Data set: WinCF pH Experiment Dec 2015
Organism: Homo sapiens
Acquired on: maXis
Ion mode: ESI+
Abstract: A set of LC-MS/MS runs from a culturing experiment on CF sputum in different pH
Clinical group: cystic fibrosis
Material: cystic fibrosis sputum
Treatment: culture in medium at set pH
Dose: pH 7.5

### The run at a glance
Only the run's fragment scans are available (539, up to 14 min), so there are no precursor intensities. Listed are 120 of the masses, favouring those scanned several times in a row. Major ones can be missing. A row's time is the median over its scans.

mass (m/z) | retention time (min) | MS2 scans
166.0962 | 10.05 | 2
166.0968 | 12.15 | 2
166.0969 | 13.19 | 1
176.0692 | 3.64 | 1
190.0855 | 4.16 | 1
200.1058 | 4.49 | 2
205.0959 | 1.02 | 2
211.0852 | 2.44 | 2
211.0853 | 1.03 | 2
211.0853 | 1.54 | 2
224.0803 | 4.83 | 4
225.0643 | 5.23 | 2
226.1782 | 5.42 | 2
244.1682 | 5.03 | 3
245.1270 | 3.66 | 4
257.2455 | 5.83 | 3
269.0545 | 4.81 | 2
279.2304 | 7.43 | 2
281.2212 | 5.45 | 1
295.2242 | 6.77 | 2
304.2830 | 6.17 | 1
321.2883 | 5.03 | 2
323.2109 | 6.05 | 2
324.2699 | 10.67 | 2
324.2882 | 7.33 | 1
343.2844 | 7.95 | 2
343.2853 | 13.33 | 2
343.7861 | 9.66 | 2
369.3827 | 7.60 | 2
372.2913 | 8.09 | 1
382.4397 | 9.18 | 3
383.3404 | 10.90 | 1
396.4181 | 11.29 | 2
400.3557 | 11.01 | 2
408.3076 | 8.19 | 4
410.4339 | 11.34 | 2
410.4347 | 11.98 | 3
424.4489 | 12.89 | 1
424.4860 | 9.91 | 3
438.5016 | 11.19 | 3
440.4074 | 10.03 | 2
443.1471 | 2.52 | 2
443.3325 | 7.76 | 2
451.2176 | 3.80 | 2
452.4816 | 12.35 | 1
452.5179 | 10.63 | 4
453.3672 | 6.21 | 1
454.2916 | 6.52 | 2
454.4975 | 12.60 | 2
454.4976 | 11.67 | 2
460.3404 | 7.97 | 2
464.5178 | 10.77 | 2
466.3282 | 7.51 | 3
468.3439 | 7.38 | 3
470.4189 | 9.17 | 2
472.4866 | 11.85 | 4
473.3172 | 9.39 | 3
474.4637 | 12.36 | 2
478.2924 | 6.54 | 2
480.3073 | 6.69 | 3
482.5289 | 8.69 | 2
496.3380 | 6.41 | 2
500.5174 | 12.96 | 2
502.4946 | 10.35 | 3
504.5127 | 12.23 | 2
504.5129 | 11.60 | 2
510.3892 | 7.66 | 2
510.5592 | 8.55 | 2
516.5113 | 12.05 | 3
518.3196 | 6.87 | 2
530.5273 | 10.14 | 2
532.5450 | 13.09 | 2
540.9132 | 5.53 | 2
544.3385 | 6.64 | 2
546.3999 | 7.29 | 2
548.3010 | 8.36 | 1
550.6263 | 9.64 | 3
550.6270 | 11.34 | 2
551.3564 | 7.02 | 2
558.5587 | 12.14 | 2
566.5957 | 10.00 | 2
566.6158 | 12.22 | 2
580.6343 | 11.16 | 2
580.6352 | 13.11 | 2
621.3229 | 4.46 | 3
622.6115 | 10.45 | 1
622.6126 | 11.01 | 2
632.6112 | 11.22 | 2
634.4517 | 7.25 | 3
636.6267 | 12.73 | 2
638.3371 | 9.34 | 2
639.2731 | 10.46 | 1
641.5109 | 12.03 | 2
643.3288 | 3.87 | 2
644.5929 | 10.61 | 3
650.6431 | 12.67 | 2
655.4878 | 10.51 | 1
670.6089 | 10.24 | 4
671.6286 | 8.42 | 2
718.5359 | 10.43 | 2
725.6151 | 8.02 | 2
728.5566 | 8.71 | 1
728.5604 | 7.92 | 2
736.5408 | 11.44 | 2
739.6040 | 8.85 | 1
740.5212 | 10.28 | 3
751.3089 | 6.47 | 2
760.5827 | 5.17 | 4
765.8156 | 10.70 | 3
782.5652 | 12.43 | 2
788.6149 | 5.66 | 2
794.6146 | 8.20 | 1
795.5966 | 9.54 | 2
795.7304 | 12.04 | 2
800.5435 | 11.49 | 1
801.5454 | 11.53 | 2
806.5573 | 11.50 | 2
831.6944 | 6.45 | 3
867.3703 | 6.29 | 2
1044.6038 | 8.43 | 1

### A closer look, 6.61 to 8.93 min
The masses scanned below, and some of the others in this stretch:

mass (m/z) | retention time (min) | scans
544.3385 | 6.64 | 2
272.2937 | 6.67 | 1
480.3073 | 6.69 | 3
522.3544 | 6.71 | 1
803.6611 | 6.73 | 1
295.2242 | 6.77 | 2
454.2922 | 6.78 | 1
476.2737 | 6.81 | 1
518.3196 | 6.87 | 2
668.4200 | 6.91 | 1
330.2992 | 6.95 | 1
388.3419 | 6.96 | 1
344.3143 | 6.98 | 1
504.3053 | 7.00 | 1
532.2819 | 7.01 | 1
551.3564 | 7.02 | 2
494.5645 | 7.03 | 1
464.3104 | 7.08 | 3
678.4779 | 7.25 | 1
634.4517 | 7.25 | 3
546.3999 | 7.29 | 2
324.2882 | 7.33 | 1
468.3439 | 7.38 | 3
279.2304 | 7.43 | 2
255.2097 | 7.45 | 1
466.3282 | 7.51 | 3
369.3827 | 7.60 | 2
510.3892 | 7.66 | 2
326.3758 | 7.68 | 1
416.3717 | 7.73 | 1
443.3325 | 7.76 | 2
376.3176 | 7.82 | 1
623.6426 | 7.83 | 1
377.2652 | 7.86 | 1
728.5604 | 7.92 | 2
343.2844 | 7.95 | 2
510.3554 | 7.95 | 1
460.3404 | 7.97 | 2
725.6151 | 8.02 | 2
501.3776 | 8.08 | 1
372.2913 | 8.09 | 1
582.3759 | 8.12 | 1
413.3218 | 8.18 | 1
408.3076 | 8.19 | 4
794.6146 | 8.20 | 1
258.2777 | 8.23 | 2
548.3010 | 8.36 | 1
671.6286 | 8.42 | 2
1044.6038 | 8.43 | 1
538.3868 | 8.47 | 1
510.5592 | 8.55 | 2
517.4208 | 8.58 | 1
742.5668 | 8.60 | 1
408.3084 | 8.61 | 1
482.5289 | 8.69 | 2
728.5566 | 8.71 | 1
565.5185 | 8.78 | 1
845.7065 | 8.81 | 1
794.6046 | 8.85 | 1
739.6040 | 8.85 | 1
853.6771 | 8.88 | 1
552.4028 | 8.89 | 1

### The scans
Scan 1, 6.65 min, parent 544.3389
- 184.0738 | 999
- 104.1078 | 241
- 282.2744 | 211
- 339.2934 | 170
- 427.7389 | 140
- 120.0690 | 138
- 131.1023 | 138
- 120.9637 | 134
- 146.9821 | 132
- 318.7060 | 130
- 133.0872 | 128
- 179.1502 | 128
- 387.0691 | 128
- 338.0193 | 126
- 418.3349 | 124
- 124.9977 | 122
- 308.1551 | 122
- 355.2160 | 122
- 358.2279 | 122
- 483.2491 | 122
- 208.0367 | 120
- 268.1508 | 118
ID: Best ion formula, uncertain: C28H51NO7P+. This scan alone may not settle the call.

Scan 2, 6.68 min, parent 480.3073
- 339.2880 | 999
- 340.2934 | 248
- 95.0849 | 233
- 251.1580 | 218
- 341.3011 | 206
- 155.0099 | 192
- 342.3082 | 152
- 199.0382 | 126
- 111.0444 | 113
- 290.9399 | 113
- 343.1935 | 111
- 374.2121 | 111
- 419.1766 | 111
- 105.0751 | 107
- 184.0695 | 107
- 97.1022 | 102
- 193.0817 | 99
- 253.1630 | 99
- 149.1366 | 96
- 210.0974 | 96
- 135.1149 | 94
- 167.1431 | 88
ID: Ion formula C23H47NO7P+; adduct and structure open.

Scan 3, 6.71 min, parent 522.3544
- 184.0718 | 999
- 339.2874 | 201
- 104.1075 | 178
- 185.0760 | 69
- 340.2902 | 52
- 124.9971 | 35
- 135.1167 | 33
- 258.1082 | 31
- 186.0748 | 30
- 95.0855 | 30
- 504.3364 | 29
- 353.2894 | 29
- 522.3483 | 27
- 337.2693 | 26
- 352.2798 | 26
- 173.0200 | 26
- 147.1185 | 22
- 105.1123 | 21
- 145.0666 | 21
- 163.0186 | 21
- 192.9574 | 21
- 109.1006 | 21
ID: LPC 18:1, C26H52NO7P, [M+H]+; lysophosphatidylcholine by its class-specific fragments. Double-bond position and branching are not determined.
Annotated peaks: 104.1075 C5H14NO+; 184.0718 C5H15NO4P+; 339.2874 C21H39O3+; 522.3483 C26H53NO7P+ (precursor)

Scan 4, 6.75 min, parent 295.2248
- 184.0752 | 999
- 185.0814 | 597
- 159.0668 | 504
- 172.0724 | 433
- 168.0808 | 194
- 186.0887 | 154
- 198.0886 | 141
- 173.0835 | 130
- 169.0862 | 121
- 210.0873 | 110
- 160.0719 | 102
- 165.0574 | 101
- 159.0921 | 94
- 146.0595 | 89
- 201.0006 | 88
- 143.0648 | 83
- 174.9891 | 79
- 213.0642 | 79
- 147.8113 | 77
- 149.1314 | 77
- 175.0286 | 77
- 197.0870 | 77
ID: Low-mass fragments fit 149.1314 C11H17+.

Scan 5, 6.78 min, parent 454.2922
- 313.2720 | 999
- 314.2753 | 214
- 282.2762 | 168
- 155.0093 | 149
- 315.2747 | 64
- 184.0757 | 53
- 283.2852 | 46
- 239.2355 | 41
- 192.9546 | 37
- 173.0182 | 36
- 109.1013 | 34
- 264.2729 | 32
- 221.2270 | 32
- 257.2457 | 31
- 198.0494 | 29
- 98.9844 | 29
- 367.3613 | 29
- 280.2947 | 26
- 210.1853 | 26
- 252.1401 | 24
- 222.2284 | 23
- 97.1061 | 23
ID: Ion formula C21H45NO7P+; adduct and structure open. Confidence 1.00. Likely class: Glycerophospholipids.
Annotated peaks: 155.0093 C3H8O5P+; 184.0757 C12H10NO+; 239.2355 C16H31O+; 282.2762 C18H36NO+; 313.2720 C19H37O3+

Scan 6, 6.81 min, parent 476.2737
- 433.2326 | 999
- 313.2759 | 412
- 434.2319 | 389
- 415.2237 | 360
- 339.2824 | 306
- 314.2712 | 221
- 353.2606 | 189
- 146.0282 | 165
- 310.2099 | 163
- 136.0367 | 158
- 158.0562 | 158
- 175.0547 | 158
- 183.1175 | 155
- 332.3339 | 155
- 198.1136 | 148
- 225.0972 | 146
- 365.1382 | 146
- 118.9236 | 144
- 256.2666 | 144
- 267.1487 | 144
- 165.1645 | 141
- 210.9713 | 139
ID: Tentatively the lipid LPE 16:0 (C21H44NO7P, [M+Na]+).

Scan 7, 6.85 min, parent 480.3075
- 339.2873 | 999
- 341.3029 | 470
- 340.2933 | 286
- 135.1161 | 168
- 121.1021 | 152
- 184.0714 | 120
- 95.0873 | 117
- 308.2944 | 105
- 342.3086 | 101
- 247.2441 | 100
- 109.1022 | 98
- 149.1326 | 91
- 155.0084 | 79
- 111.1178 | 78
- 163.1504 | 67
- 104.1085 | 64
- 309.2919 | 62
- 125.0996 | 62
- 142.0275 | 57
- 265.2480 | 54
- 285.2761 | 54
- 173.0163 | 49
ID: Ion formula C23H47NO7P+; adduct and structure open. Confidence 0.97. Likely class: Glycerophospholipids.
Annotated peaks: 135.1161 C10H15+; 149.1326 C11H17+; 184.0714 C5H15NO4P+; 285.2761 C18H37O2+; 308.2944 C20H38NO+; 339.2873 C21H39O3+; 341.3029 C21H41O3+

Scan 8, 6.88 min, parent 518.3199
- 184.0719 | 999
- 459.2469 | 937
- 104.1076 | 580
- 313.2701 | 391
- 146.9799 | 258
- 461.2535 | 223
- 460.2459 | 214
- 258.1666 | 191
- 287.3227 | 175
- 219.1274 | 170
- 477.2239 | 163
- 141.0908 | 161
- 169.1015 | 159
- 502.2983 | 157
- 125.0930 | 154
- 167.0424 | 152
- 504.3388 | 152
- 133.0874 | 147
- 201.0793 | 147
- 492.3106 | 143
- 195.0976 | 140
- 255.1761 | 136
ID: Best ion formula, uncertain: C24H50NNaO7P+. Confidence 0.75. Likely class: Glycerophospholipids.
Annotated peaks: 104.1076 C5H14NO+; 125.0930 C6H14NaO+; 141.0908 C8H13O2+; 169.1015 C13H13+; 195.0976 C9H16NaO3+; 258.1666 C11H25NNaO4+; 459.2469 C21H41NaO7P+

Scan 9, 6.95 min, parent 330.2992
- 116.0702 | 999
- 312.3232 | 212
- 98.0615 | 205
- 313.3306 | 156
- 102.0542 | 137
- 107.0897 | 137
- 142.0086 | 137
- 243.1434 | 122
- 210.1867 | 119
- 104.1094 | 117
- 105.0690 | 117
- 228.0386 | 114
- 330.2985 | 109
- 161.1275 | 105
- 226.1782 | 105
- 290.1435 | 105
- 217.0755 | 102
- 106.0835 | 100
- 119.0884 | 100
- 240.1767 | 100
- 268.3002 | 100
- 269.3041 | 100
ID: Best ion formula, uncertain: C19H40NO3+. Much of the strong signal is not assigned to this ion.

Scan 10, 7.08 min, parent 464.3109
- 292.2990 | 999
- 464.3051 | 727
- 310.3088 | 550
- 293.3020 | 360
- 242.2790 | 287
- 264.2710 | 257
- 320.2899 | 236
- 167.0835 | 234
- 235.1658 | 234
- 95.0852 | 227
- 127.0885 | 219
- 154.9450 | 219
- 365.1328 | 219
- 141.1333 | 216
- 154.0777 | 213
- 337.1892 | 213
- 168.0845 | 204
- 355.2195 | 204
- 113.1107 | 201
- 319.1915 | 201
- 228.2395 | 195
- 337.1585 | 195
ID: Tentatively the lipid LPE 18:0 (C23H48NO7P, [M+H-H2O]+).

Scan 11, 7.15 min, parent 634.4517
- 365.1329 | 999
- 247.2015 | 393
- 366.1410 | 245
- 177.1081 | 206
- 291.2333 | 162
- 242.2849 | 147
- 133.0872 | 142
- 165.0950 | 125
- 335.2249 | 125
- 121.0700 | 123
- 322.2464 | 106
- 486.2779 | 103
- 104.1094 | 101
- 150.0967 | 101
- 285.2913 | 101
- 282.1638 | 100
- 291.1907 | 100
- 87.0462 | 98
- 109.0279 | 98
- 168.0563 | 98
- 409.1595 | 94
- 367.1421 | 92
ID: Best ion formula, uncertain: C33H64NO10+. This scan alone may not settle the call.

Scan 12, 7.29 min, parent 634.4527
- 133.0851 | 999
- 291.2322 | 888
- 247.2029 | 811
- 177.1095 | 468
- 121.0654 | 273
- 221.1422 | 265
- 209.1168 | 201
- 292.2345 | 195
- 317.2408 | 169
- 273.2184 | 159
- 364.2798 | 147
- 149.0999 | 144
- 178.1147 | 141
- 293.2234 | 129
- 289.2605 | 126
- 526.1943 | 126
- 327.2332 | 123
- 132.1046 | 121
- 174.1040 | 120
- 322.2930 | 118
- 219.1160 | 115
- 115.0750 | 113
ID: [M+NH4]+ of C33H60O10; best candidate, uncertain: Nonoxynol-9, CCCCCCCCCc1ccc(OCCOCCOCCOCCOCCOCCOCCOCCOCCO)cc1. Confidence 0.58.
Annotated peaks: 115.0750 C6H11O2+; 121.0654 C8H9O+; 133.0851 C6H13O3+; 174.1040 C12H14O+•; 209.1168 C12H17O3+; 219.1160 C17H15+; 247.2029 C17H27O+; 273.2184 C19H29O+; 291.2322 C19H31O2+; 293.2234 C22H29+
Candidates for C33H60O10 [M+NH4]+, with the chance of each: Nonoxynol-9, CCCCCCCCCc1ccc(OCCOCCOCCOCCOCCOCCOCCOCCOCCO)cc1: 0.58; something else: 0.42

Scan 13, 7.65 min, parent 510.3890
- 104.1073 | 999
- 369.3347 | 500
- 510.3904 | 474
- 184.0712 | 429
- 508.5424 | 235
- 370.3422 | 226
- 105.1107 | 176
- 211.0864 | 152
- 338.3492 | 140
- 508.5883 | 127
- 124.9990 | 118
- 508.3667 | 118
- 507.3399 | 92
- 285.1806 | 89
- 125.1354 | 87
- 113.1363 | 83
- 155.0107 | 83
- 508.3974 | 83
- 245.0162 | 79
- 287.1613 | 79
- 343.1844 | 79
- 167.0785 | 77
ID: Ion formula C26H57NO6P+; adduct and structure open. Confidence 0.99. Likely class: Glycerophospholipids.
Annotated peaks: 104.1073 C5H14NO+; 124.9990 C2H6O4P+; 155.0107 C3H8O5P+; 285.1806 C12H30O5P+; 287.1613 C11H28O6P+; 369.3347 C23H45O3+; 510.3904 C26H57NO6P+ (precursor)

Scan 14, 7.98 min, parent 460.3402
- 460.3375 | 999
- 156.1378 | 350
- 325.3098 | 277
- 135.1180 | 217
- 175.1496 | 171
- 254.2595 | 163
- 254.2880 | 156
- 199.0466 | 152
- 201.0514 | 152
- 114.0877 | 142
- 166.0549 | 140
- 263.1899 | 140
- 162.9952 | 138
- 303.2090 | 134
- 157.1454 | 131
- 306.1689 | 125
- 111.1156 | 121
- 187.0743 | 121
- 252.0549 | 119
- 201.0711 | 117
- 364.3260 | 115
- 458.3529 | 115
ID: Best ion formula, uncertain: C28H46NO4+.

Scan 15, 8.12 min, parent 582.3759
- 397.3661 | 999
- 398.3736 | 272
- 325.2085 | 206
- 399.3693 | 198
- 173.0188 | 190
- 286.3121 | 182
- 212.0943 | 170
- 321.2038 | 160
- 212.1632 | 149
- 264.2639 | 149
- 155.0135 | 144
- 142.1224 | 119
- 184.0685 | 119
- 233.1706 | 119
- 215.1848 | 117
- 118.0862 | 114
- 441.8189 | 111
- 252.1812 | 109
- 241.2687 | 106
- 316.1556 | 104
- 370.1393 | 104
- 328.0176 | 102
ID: Best ion formula, uncertain: C28H57NO9P+. This scan alone may not settle the call. Confidence 0.72.
Annotated peaks: 118.0862 C5H12NO2+; 142.1224 C8H16NO+; 212.1632 C12H22NO2+; 252.1812 C11H26NO5+; 397.3661 C25H49O3+

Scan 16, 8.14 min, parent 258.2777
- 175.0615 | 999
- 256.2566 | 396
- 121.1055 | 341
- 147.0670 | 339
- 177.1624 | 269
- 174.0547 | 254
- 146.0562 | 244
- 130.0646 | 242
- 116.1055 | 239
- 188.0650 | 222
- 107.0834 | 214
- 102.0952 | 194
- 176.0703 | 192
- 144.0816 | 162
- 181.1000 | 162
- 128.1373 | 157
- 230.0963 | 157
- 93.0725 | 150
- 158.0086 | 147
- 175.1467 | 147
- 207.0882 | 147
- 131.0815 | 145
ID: Best ion formula, uncertain: C16H36NO+. Much of the strong signal is not assigned to this ion.

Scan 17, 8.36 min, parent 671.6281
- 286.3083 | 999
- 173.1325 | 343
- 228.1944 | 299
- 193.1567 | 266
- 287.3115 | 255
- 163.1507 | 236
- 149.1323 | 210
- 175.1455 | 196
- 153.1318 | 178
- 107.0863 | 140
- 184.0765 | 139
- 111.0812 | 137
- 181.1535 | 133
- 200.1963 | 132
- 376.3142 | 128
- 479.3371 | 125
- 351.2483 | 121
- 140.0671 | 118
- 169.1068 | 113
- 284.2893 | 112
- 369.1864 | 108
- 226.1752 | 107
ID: Low-mass fragments fit 173.1325 C13H17+, 149.1323 C11H17+, 111.0812 C7H11O+, 107.0863 C8H11+. Tentative formulas, best first: C40H83N2O5+, score 0.11.

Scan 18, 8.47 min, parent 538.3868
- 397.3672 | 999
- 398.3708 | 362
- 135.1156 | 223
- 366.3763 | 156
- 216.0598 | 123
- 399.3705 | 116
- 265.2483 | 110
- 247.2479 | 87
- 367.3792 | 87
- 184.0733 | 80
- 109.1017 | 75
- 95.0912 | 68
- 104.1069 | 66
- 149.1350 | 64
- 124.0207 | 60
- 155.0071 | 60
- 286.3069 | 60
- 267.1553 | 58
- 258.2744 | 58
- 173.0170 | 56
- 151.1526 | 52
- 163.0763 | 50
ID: Best ion formula, uncertain: C27H57NO7P+. Confidence 0.73. Likely class: Glycerophospholipids. This scan alone may not settle the call.
Annotated peaks: 104.1069 C5H14NO+; 109.1017 C8H13+; 135.1156 C10H15+; 184.0733 C5H15NO4P+; 397.3672 C25H49O3+

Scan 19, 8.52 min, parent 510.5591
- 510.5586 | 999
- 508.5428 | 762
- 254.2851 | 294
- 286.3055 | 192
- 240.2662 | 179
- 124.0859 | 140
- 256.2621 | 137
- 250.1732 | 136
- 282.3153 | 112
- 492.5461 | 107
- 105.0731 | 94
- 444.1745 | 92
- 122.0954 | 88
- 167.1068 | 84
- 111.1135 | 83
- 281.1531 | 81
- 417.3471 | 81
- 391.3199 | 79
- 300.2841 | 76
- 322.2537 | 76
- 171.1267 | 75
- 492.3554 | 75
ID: Best ion formula, uncertain: C34H72NO+.

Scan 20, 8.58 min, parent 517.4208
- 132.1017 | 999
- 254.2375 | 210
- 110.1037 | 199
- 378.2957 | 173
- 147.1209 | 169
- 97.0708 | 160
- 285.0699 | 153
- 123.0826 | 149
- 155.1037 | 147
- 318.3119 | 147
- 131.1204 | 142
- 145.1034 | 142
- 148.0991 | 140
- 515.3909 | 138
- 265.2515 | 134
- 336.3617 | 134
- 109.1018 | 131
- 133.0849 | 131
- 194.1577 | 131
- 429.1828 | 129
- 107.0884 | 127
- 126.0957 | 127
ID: Low-mass fragments fit 109.1018 C8H13+.

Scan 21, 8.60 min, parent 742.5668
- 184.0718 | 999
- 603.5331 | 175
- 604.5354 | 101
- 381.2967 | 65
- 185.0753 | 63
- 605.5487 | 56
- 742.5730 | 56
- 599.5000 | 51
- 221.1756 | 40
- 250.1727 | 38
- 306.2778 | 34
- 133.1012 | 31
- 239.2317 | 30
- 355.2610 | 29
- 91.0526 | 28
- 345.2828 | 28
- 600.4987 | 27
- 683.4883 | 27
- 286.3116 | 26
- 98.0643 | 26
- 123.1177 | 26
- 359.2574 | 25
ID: [M+H]+ of PC O-34:3, C42H80NO7P (rule-based lipid annotation).
Annotated peaks: 184.0718 C5H15NO4P+; 381.2967 C23H41O4+; 599.5000 C39H67O4+; 603.5331 C39H71O4+; 605.5487 C39H73O4+; 742.5730 C42H81NO7P+ (precursor)

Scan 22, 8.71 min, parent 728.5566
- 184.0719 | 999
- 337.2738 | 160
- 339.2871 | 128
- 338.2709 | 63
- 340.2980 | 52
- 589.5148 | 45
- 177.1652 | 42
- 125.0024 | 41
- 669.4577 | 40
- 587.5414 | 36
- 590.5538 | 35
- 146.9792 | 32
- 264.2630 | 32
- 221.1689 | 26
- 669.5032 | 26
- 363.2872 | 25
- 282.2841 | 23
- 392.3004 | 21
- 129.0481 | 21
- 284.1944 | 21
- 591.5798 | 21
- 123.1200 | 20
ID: Likely the lipid PE O-36:3 (C41H78NO7P, [M+H]+). Confidence 0.87.
Annotated peaks: 184.0719 C5H15NO4P+; 337.2738 C21H37O3+; 339.2871 C21H39O3+; 340.2980 C24H38N+; 589.5148 C38H69O4+

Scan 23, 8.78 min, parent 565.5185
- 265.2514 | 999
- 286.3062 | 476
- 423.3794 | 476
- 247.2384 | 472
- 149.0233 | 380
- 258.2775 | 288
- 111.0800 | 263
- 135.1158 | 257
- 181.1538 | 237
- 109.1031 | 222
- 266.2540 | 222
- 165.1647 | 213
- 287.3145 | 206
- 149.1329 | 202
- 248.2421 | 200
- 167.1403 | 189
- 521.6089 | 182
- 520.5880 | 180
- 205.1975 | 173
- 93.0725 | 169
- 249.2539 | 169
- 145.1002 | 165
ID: Best ion formula, uncertain: C36H69O4+. This scan alone may not settle the call. Much of the strong signal is not assigned to this ion.

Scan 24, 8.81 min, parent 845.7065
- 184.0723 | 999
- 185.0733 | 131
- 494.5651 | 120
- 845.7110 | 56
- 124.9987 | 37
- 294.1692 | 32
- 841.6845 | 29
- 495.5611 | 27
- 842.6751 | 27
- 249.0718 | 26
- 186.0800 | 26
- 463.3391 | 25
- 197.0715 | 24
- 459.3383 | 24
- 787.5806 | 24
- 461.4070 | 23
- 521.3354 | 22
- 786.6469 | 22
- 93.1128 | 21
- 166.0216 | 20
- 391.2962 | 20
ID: Ion formula C48H98N2O7P+; adduct and structure open. Confidence 0.98.
Annotated peaks: 184.0723 C5H15NO4P+; 494.5651 C34H72N+; 845.7110 C48H98N2O7P+ (precursor)

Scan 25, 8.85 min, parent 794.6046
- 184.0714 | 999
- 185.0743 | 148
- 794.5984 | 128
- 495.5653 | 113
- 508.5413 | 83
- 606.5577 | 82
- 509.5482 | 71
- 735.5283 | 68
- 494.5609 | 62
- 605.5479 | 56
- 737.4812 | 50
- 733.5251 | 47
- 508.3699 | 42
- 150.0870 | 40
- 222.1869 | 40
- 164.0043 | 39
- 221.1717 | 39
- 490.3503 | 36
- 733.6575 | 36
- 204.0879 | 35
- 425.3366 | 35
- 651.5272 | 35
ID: Likely the lipid PC O-38:5 (C46H84NO7P, [M+H]+). Confidence 0.75.
Annotated peaks: 184.0714 C5H15NO4P+; 494.5609 C34H72N+; 508.5413 C34H70NO+; 605.5479 C39H73O4+; 735.5283 C43H76O7P+; 794.5984 C46H85NO7P+ (precursor)

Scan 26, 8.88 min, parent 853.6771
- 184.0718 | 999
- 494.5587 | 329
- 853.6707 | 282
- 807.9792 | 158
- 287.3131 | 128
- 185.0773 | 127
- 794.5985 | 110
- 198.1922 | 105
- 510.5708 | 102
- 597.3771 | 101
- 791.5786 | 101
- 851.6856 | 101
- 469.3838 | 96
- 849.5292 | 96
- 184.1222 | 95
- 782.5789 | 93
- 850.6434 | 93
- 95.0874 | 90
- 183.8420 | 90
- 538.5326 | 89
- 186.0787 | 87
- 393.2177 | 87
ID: Best ion formula, uncertain: C49H94N2O7P+.
Annotated peaks: 184.0718 C5H15NO4P+; 538.5326 C38H68N+; 597.3771 C32H56NO7P+•; 794.5985 C46H85NO7P+; 853.6707 C49H94N2O7P+ (precursor)

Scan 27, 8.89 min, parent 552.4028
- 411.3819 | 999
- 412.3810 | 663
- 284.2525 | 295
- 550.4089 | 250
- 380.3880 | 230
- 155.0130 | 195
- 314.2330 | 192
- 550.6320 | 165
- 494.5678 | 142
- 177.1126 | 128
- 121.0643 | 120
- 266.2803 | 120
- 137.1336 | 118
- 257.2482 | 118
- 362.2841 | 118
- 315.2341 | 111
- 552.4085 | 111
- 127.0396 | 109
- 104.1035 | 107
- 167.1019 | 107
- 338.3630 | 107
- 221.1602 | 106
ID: Best ion formula, uncertain: C28H59NO7P+. This scan alone may not settle the call. Confidence 0.71.
Annotated peaks: 121.0643 C8H9O+; 127.0396 C6H7O3+; 257.2482 C16H33O2+; 314.2330 C17H32NO4+; 380.3880 C25H50NO+; 411.3819 C26H51O3+

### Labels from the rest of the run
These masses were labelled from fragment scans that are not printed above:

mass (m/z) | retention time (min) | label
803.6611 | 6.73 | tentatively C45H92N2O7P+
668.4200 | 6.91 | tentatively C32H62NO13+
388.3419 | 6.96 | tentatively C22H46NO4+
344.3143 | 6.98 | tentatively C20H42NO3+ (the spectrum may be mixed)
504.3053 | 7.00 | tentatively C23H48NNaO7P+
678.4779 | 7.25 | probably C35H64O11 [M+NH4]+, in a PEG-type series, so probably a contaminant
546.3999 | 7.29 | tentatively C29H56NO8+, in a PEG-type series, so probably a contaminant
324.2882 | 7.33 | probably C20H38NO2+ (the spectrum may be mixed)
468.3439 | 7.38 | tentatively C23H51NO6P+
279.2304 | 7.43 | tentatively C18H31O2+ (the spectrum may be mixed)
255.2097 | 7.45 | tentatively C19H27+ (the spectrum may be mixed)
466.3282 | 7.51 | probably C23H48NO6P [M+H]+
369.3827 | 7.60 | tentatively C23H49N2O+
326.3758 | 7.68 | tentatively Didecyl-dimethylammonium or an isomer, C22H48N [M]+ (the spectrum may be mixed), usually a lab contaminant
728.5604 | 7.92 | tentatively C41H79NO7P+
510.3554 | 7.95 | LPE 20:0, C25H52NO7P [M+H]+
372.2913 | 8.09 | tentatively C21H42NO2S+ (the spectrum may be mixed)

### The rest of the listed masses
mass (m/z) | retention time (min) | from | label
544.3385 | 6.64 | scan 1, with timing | tentatively C28H51NO7P+, though it may just be [M+Na]+ of the molecule that gives 522.3544 (LPC 18:1)
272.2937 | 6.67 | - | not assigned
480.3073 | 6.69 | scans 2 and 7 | probably C23H47NO7P+
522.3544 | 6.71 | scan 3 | LPC 18:1, C26H52NO7P [M+H]+
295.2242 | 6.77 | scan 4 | not assigned
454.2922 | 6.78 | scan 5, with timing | probably [M+H]+ of the molecule that gives 476.2737 (tentatively LPE 16:0)
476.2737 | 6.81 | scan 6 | tentatively LPE 16:0, C21H44NO7P [M+Na]+
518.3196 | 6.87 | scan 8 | tentatively C24H50NNaO7P+
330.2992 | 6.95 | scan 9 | tentatively C19H40NO3+ (the spectrum may be mixed)
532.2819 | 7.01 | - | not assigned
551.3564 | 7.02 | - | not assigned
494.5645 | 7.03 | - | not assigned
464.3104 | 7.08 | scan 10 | tentatively LPE 18:0, C23H48NO7P [M+H-H2O]+
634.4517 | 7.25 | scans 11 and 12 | tentatively Nonoxynol-9, C33H60O10 [M+NH4]+, usually a lab contaminant
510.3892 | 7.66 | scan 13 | C26H57NO6P+
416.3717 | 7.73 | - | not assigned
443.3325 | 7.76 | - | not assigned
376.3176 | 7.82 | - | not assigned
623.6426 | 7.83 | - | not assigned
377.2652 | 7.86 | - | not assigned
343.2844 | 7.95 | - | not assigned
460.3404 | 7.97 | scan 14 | tentatively C28H46NO4+
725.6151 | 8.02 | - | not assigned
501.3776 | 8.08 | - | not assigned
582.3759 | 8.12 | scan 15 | tentatively C28H57NO9P+
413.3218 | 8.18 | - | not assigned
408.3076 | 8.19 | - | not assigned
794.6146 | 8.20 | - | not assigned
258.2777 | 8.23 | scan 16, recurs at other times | tentatively C16H36NO+ (the spectrum may be mixed) (perhaps background, or a peak's tail)
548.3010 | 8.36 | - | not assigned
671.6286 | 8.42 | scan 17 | not assigned
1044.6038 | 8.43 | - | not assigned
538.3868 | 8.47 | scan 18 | tentatively C27H57NO7P+
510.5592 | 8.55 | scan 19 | tentatively C34H72NO+
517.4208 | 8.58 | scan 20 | not assigned
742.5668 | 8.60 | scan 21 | PC O-34:3, C42H80NO7P [M+H]+
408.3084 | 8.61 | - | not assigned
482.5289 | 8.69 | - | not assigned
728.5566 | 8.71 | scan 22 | likely PE O-36:3, C41H78NO7P [M+H]+
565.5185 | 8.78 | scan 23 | tentatively C36H69O4+ (the spectrum may be mixed)
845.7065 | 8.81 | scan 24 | C48H98N2O7P+
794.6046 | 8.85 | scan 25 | likely PC O-38:5, C46H84NO7P [M+H]+
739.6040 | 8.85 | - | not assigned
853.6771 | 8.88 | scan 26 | tentatively C49H94N2O7P+
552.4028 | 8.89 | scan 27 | tentatively C28H59NO7P+

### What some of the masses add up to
- At 6.81 min, 2 masses probably come from one molecule, tentatively LPE 16:0 (C21H44NO7P): 476.2737 [M+Na]+ and 454.2922 [M+H]+.